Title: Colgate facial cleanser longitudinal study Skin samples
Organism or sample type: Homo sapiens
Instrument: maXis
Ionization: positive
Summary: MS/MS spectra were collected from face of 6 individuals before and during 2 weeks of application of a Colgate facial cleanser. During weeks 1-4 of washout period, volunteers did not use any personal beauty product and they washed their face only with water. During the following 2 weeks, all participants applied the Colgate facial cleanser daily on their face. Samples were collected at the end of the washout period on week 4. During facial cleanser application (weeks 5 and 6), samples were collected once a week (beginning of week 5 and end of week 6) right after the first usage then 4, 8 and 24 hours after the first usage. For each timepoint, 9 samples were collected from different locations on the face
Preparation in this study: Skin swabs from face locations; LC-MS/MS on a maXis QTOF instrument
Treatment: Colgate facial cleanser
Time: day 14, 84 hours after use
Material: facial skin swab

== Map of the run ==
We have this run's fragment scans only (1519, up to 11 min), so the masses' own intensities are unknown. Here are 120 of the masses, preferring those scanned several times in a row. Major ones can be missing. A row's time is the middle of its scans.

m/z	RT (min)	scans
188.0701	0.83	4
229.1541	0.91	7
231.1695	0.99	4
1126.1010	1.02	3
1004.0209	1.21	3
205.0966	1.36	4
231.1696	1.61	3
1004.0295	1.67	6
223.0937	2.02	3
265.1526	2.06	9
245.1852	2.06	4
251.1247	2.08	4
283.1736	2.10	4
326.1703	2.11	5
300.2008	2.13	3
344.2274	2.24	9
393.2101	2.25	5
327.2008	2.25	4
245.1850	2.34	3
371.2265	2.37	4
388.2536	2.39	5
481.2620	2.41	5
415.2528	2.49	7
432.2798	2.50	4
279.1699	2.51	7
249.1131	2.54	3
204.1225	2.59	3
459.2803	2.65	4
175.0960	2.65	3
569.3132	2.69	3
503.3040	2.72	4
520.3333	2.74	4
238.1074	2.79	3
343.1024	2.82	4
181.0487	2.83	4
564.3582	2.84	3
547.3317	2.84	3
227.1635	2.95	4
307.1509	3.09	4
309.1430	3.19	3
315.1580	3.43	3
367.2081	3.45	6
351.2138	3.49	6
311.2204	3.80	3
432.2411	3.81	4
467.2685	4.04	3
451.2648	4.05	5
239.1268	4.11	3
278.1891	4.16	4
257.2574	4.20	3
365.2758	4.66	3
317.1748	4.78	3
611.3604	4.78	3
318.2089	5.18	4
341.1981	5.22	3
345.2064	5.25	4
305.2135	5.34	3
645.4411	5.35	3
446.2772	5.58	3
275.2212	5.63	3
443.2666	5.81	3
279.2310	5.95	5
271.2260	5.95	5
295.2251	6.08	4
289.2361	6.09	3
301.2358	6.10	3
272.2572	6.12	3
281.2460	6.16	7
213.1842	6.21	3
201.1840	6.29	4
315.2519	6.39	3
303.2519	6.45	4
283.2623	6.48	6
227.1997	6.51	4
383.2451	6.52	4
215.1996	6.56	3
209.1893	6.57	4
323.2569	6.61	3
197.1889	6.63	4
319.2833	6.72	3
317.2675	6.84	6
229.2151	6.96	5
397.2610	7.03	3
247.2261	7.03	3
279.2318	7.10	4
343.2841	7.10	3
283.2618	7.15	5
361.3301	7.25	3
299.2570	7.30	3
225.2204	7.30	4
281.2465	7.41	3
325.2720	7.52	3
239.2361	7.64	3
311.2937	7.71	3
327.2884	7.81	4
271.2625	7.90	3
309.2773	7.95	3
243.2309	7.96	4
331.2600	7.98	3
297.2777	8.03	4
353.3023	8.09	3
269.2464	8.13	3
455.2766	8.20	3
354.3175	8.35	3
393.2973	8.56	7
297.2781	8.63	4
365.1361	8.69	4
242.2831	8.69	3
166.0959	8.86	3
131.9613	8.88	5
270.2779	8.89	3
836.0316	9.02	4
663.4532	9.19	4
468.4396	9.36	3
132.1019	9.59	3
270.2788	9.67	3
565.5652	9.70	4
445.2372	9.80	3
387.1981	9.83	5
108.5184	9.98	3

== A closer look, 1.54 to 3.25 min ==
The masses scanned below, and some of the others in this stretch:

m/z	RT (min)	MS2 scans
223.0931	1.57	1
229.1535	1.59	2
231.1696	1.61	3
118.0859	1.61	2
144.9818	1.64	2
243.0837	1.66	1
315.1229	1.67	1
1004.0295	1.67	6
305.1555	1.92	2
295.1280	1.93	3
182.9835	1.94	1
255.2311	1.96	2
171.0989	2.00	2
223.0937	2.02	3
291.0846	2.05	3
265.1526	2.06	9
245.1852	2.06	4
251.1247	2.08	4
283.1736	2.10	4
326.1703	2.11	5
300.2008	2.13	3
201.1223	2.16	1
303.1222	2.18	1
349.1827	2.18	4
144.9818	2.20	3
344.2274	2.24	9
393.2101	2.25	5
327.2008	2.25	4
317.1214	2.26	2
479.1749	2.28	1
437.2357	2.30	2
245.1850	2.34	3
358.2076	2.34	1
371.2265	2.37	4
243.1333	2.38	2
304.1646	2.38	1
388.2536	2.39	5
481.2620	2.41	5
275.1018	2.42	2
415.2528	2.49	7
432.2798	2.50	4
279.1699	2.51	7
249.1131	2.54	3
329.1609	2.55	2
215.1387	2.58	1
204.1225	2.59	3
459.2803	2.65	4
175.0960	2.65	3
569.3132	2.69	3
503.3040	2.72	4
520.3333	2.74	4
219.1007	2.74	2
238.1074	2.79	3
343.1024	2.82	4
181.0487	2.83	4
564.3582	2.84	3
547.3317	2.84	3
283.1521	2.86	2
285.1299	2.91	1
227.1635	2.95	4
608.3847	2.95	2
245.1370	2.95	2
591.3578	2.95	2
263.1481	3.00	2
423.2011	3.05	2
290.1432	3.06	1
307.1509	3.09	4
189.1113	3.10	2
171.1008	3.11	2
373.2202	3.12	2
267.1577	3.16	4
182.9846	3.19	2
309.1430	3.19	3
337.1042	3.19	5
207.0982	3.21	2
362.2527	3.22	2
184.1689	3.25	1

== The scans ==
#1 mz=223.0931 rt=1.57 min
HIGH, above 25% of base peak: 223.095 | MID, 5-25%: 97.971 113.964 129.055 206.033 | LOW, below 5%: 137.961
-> Best ion formula, uncertain: C10H16NaO4+. This scan alone may not settle the call.

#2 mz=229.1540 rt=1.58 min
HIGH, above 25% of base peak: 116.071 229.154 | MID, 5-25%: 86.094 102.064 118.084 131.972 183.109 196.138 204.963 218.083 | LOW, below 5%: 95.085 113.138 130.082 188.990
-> The ion is C11H21N2O3+. This scan alone may not settle the call.

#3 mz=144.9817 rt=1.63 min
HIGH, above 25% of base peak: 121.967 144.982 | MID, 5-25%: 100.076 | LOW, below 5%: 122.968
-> Best ion formula, uncertain: C2H7ClO3P+. Some main peaks are unassigned, so the spectrum may be mixed.

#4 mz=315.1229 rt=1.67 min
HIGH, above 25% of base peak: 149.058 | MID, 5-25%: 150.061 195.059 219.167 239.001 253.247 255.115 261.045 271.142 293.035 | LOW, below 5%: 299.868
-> Ion C18H19O5+, likely [M+H]+ of C18H18O5; structure open. This scan alone may not settle the call. Confidence 0.83.
Peaks: 149.058 = C9H9O2+ (loss of C9H10O3)
Structure candidates for C18H18O5 [M+H]+, most likely first: 24% Diethylene glycol dibenzoate, O=C(OCCOCCOC(=O)c1ccccc1)c1ccccc1; 76% something else

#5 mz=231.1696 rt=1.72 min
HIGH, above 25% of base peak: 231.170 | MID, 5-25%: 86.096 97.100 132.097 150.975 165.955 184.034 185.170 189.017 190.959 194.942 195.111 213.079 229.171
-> The ion is C11H23N2O3+. This scan alone may not settle the call.

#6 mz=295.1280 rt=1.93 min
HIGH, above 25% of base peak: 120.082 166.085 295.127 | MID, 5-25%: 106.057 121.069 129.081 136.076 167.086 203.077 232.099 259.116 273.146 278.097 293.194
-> [M+H]+ of C14H18N2O5; best candidate, uncertain: Glutamylphenylalanine, NC(CCC(=O)NC(Cc1ccccc1)C(=O)O)C(=O)O. Confidence 0.61. Likely class: Carboxylic acids and derivatives.
Peaks: 120.082 = C8H10N+ (loss of C6H9NO5); 136.076 = C8H10NO+ (loss of C6H9NO4); 166.085 = C9H12NO2+ (loss of C5H7NO3); 295.127 = C14H19N2O5+ (precursor)
Structure candidates for C14H18N2O5 [M+H]+, most likely first: 61% Glutamylphenylalanine, NC(CCC(=O)NC(Cc1ccccc1)C(=O)O)C(=O)O; 4% 4-amino-4-[(1-carboxy-2-phenylethyl)carbamoyl]butanoic acid, NC(CCC(=O)O)C(=O)NC(Cc1ccccc1)C(=O)O; 35% something else

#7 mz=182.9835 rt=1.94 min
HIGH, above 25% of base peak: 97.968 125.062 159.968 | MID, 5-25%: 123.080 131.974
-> Likely inorganic or metal-containing ion. Confidence 0.80.

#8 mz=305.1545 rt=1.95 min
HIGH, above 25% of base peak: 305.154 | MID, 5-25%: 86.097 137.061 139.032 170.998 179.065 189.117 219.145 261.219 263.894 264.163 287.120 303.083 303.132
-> Fragments with one fitting formula: 137.061 C8H9O2+, 86.097 C5H12N+. Often a marker: 86.097 (leucine or isoleucine immonium); isomers are possible.

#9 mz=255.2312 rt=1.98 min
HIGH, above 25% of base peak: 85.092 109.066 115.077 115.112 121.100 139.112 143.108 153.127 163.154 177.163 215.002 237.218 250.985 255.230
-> Best ion formula, uncertain: C16H31O2+.

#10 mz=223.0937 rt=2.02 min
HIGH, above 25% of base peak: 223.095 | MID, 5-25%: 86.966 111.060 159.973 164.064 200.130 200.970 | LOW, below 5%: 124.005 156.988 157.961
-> Best ion formula, uncertain: C10H16NaO4+. This scan alone may not settle the call.

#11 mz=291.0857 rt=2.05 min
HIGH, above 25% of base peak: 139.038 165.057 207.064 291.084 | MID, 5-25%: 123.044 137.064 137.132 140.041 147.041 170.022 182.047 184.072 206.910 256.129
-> Ion C15H15O6+, likely [M+H]+ of C15H14O6; structure open.

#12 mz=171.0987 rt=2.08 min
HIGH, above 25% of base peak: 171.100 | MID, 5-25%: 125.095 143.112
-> The ion is C7H16NaO3+. This scan alone may not settle the call.

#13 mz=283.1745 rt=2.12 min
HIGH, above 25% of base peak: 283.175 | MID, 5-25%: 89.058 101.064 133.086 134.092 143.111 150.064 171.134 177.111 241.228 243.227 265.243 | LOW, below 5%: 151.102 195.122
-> [M+H]+ of C12H26O7; best candidate, uncertain: Hexaethylene glycol, OCCOCCOCCOCCOCCOCCO.

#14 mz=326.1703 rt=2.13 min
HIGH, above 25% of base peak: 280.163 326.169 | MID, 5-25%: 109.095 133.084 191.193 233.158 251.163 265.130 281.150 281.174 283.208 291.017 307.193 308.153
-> Best ion formula, uncertain: C15H24N3O5+. This scan alone may not settle the call.

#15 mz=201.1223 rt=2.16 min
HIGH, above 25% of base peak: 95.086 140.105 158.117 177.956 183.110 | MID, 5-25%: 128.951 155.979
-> The ion is C9H17N2O3+. This scan alone may not settle the call.

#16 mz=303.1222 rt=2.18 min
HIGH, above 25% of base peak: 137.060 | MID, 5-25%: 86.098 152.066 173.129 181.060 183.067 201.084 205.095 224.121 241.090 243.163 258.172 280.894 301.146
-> Ion C17H19O5+, likely [M+H]+ of C17H18O5; structure open. This scan alone may not settle the call. Confidence 0.81.
Peaks: 137.060 = C8H9O2+ (loss of C9H10O3)

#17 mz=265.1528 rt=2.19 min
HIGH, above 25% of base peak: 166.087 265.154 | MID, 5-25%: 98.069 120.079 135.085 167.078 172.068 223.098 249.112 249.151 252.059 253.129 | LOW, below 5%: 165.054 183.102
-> Ion C14H21N2O3+, likely [M+H]+ of C14H20N2O3; structure open. This scan alone may not settle the call. Confidence 0.75.
Peaks: 120.079 = C8H10N+ (loss of C6H11NO3); 165.054 = C9H9O3+ (loss of C5H12N2); 166.087 = C9H12NO2+ (loss of C5H9NO); 183.102 = C10H15O3+ (loss of C4H6N2); 265.154 = C14H21N2O3+ (precursor)

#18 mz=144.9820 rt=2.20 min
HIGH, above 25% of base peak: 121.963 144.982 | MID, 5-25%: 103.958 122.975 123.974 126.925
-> Best ion formula, uncertain: C5H2N2NaS+. This scan alone may not settle the call. Some main peaks are unassigned, so the spectrum may be mixed.

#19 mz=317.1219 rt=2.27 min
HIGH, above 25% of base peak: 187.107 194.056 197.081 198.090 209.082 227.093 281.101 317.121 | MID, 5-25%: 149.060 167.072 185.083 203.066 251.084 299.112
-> Best ion formula, uncertain: C14H21O8+. May be an in-source fragment. Confidence 0.83.
Peaks: 149.060 = C9H9O2+ (loss of C5H12O6); 197.081 = C10H13O4+ (loss of C4H8O4); 209.082 = C11H13O4+ (loss of C3H8O4); 281.101 = C14H17O6+ (loss of 2 H2O); 299.112 = C14H19O7+ (loss of H2O); 317.121 = C14H21O8+ (precursor)

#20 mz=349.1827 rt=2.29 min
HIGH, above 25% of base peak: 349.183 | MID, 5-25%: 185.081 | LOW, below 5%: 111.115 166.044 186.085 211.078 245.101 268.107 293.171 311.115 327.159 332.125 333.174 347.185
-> [M+Na]+ of C14H30O8; best candidate, uncertain: heptaethylene glycol, OCCOCCOCCOCCOCCOCCOCCO. Another ion of the same compound would help confirm this. Confidence 0.55.
Peaks: 185.081 = C9H13O4+; 349.183 = C14H30NaO8+ (precursor)

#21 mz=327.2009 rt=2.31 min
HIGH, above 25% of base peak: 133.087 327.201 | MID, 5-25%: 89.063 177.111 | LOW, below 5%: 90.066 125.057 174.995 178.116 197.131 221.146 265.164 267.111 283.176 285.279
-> Comes out with scan 20, and together they fit one molecule, C14H30O8, as [M+Na]+ there and [M+H]+ here. C14H30O8, seen as [M+H]+; assigned to heptaethylene glycol, OCCOCCOCCOCCOCCOCCOCCO. Confidence 1.00. Likely class: Organooxygen compounds.
Peaks: 133.087 = C6H13O3+ from *CCOCCOCCO; 177.111 = C8H17O4+ from *CCOCCOCCOCCO; 265.164 = C12H25O6+ from *CCOCCOCCOCCOCCOCCO; 283.176 = C12H27O7+ (loss of C2H4O); 327.201 = C14H31O8+ (precursor)
Structure candidates for C14H30O8 [M+H]+, most likely first: 100% heptaethylene glycol, OCCOCCOCCOCCOCCOCCOCCO; 0% something else

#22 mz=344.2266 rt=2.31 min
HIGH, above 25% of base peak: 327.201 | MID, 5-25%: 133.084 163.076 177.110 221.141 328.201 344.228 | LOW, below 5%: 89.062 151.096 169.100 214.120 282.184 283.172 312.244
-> Elutes with scan 21, and together they fit one molecule, C14H30O8, as [M+H]+ there and [M+NH4]+ here. [M+NH4]+ of C14H30O8; best candidate, uncertain: heptaethylene glycol, OCCOCCOCCOCCOCCOCCOCCO. This scan alone may not settle the call. Confidence 0.55.
Peaks: 163.076 = C10H11O2+; 327.201 = C14H31O8+ (loss of NH3); 344.228 = C14H34NO8+ (precursor)
Structure candidates for C14H30O8 [M+NH4]+, most likely first: 55% heptaethylene glycol, OCCOCCOCCOCCOCCOCCOCCO; 45% something else

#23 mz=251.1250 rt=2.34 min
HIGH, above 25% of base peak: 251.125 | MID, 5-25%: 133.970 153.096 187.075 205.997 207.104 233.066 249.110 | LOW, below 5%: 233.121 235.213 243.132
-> The ion is C14H19O4+. May be an in-source fragment.

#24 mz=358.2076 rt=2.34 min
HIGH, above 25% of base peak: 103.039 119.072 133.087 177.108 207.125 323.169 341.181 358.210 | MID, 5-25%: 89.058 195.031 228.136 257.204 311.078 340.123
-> The ion is C15H28N5O5+. This scan alone may not settle the call. Confidence 0.93.
Peaks: 103.039 = C4H7O3+; 133.087 = C6H13O3+; 323.169 = C15H23N4O4+ (loss of H2O + NH3); 341.181 = C15H25N4O5+ (loss of NH3); 358.210 = C15H28N5O5+ (precursor)

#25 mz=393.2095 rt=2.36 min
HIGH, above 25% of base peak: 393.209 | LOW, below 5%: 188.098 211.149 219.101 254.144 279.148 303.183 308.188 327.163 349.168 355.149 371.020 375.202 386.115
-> Best ion formula, uncertain: C16H34NaO9+. Another ion of the same compound would help confirm this.

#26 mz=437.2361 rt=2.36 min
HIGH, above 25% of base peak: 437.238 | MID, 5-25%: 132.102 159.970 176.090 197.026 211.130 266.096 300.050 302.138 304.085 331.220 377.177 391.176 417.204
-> Best ion formula, uncertain: C18H38NaO10+. Another ion of the same compound would help confirm this.

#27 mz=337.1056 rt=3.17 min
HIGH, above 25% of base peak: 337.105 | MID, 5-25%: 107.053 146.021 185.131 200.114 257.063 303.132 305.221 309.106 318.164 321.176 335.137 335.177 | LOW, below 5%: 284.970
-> Best ion formula, uncertain: C18H18NaO5+. Another ion of the same compound would help confirm this.

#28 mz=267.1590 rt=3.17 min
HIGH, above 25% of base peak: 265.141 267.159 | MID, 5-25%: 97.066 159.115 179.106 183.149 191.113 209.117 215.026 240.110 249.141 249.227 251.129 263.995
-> Best ion formula, uncertain: C15H23O4+.

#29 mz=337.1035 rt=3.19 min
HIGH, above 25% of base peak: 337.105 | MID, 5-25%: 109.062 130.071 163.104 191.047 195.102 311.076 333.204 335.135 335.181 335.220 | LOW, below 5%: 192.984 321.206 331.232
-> Best ion formula, uncertain: C18H18NaO5+. Another ion of the same compound would help confirm this.

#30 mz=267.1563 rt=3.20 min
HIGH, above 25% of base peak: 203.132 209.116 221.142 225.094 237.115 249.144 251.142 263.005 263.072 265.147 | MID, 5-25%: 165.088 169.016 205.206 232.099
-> The ion is C15H23O4+. This scan alone may not settle the call.

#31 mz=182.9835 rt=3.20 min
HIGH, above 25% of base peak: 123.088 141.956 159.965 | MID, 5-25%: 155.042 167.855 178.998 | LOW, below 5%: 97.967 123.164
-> Likely inorganic or metal-containing ion. Confidence 0.80.

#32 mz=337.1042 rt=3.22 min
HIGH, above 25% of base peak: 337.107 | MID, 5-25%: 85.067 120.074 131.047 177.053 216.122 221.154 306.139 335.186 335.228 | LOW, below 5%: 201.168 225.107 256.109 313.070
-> The ion is C18H18NaO5+. Another ion of the same compound would help confirm this.

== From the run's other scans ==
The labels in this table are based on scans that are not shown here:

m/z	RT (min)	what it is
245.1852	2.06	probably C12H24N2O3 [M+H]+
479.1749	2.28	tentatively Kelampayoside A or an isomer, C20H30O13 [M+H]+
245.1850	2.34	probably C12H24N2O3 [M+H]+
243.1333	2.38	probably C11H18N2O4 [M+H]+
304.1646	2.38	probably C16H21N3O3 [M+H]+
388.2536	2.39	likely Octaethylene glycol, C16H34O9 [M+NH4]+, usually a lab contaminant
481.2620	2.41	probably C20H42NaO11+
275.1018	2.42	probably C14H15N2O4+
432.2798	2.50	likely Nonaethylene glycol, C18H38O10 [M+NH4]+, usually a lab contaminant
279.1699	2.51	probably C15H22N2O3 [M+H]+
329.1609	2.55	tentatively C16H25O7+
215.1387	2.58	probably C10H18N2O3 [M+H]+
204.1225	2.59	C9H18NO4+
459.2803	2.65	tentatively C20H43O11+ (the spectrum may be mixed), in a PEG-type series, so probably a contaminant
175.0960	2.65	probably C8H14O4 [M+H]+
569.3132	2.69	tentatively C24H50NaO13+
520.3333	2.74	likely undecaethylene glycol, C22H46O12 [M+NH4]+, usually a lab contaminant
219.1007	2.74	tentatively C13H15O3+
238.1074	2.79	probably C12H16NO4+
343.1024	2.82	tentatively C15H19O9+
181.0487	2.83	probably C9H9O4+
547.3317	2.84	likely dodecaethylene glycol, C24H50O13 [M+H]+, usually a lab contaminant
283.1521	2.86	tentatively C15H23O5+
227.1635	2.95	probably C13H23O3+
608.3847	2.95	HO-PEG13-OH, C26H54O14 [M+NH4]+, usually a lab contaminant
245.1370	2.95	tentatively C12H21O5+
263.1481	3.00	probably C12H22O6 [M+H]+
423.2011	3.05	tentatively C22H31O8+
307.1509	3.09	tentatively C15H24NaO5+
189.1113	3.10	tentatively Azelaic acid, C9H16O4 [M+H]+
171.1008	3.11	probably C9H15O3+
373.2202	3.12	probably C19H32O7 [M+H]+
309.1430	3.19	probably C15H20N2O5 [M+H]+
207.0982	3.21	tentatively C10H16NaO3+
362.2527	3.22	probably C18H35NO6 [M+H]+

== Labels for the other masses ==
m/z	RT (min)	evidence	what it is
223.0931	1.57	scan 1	tentatively C10H16NaO4+
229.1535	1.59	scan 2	probably C11H21N2O3+
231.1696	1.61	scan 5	probably C11H23N2O3+
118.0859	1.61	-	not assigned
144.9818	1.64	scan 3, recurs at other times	tentatively C2H7ClO3P+ (the spectrum may be mixed) (perhaps background, or a peak's tail)
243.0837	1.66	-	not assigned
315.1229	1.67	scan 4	probably C18H18O5 [M+H]+
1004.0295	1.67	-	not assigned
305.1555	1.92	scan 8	not assigned
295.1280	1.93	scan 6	tentatively Glutamylphenylalanine, C14H18N2O5 [M+H]+
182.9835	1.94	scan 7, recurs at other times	probably an inorganic or metal-containing ion (perhaps background, or a peak's tail)
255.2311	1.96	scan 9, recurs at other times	tentatively C16H31O2+ (perhaps background, or a peak's tail)
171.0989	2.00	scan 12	probably C7H16NaO3+
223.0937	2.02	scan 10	tentatively C10H16NaO4+
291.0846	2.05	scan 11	probably C15H14O6 [M+H]+
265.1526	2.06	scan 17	probably C14H20N2O3 [M+H]+
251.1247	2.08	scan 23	probably C14H19O4+
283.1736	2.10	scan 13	tentatively Hexaethylene glycol, C12H26O7 [M+H]+, usually a lab contaminant
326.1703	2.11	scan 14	tentatively C15H24N3O5+
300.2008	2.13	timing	probably [M+NH4]+ of the molecule that gives 283.1736 (tentatively Hexaethylene glycol), usually a lab contaminant
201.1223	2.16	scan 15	probably C9H17N2O3+
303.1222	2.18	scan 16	probably C17H18O5 [M+H]+
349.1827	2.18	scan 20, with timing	probably [M+Na]+ of the molecule that gives 327.2008 (heptaethylene glycol), usually a lab contaminant
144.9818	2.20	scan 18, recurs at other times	tentatively C5H2N2NaS+ (the spectrum may be mixed) (perhaps background, or a peak's tail)
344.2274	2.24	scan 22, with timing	probably [M+NH4]+ of the molecule that gives 327.2008 (heptaethylene glycol), usually a lab contaminant
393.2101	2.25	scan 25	tentatively C16H34NaO9+
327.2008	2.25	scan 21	heptaethylene glycol, C14H30O8 [M+H]+, usually a lab contaminant
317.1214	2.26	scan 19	tentatively C14H21O8+
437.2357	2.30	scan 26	tentatively C18H38NaO10+
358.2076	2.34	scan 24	probably C15H28N5O5+
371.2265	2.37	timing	probably [M+H]+ of the molecule that gives 388.2536 (likely Octaethylene glycol), usually a lab contaminant
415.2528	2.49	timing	probably [M+H]+ of the molecule that gives 432.2798 (likely Nonaethylene glycol), usually a lab contaminant
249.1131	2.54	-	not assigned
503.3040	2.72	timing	probably [M+H]+ of the molecule that gives 520.3333 (likely undecaethylene glycol), usually a lab contaminant
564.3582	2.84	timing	probably [M+NH4]+ of the molecule that gives 547.3317 (likely dodecaethylene glycol), usually a lab contaminant
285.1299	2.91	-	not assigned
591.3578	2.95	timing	probably [M+H]+ of the molecule that gives 608.3847 (HO-PEG13-OH), usually a lab contaminant
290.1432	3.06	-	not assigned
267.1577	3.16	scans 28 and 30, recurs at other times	tentatively C15H23O4+ (perhaps background, or a peak's tail)
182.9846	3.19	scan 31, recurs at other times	probably an inorganic or metal-containing ion (perhaps background, or a peak's tail)
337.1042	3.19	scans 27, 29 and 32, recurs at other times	tentatively C18H18NaO5+ (perhaps background, or a peak's tail)
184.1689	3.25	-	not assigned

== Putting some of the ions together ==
- At 2.10 min, 2 masses probably come from one molecule, tentatively Hexaethylene glycol (C12H26O7), usually a lab contaminant: 283.1736 [M+H]+ and 300.2008 [M+NH4]+.
- At 2.25 min, 3 masses probably come from one molecule, heptaethylene glycol (C14H30O8), usually a lab contaminant: 327.2008 [M+H]+, 349.1827 [M+Na]+ and 344.2274 [M+NH4]+.
- At 2.39 min, 2 masses probably come from one molecule, likely Octaethylene glycol (C16H34O9), usually a lab contaminant: 388.2536 [M+NH4]+ and 371.2265 [M+H]+.
- At 2.50 min, 2 masses probably come from one molecule, likely Nonaethylene glycol (C18H38O10), usually a lab contaminant: 432.2798 [M+NH4]+ and 415.2528 [M+H]+.
- At 2.74 min, 2 masses probably come from one molecule, likely undecaethylene glycol (C22H46O12), usually a lab contaminant: 520.3333 [M+NH4]+ and 503.3040 [M+H]+.
- At 2.84 min, 2 masses probably come from one molecule, likely dodecaethylene glycol (C24H50O13), usually a lab contaminant: 547.3317 [M+H]+ and 564.3582 [M+NH4]+.
- At 2.95 min, 2 masses probably come from one molecule, HO-PEG13-OH (C26H54O14), usually a lab contaminant: 608.3847 [M+NH4]+ and 591.3578 [M+H]+.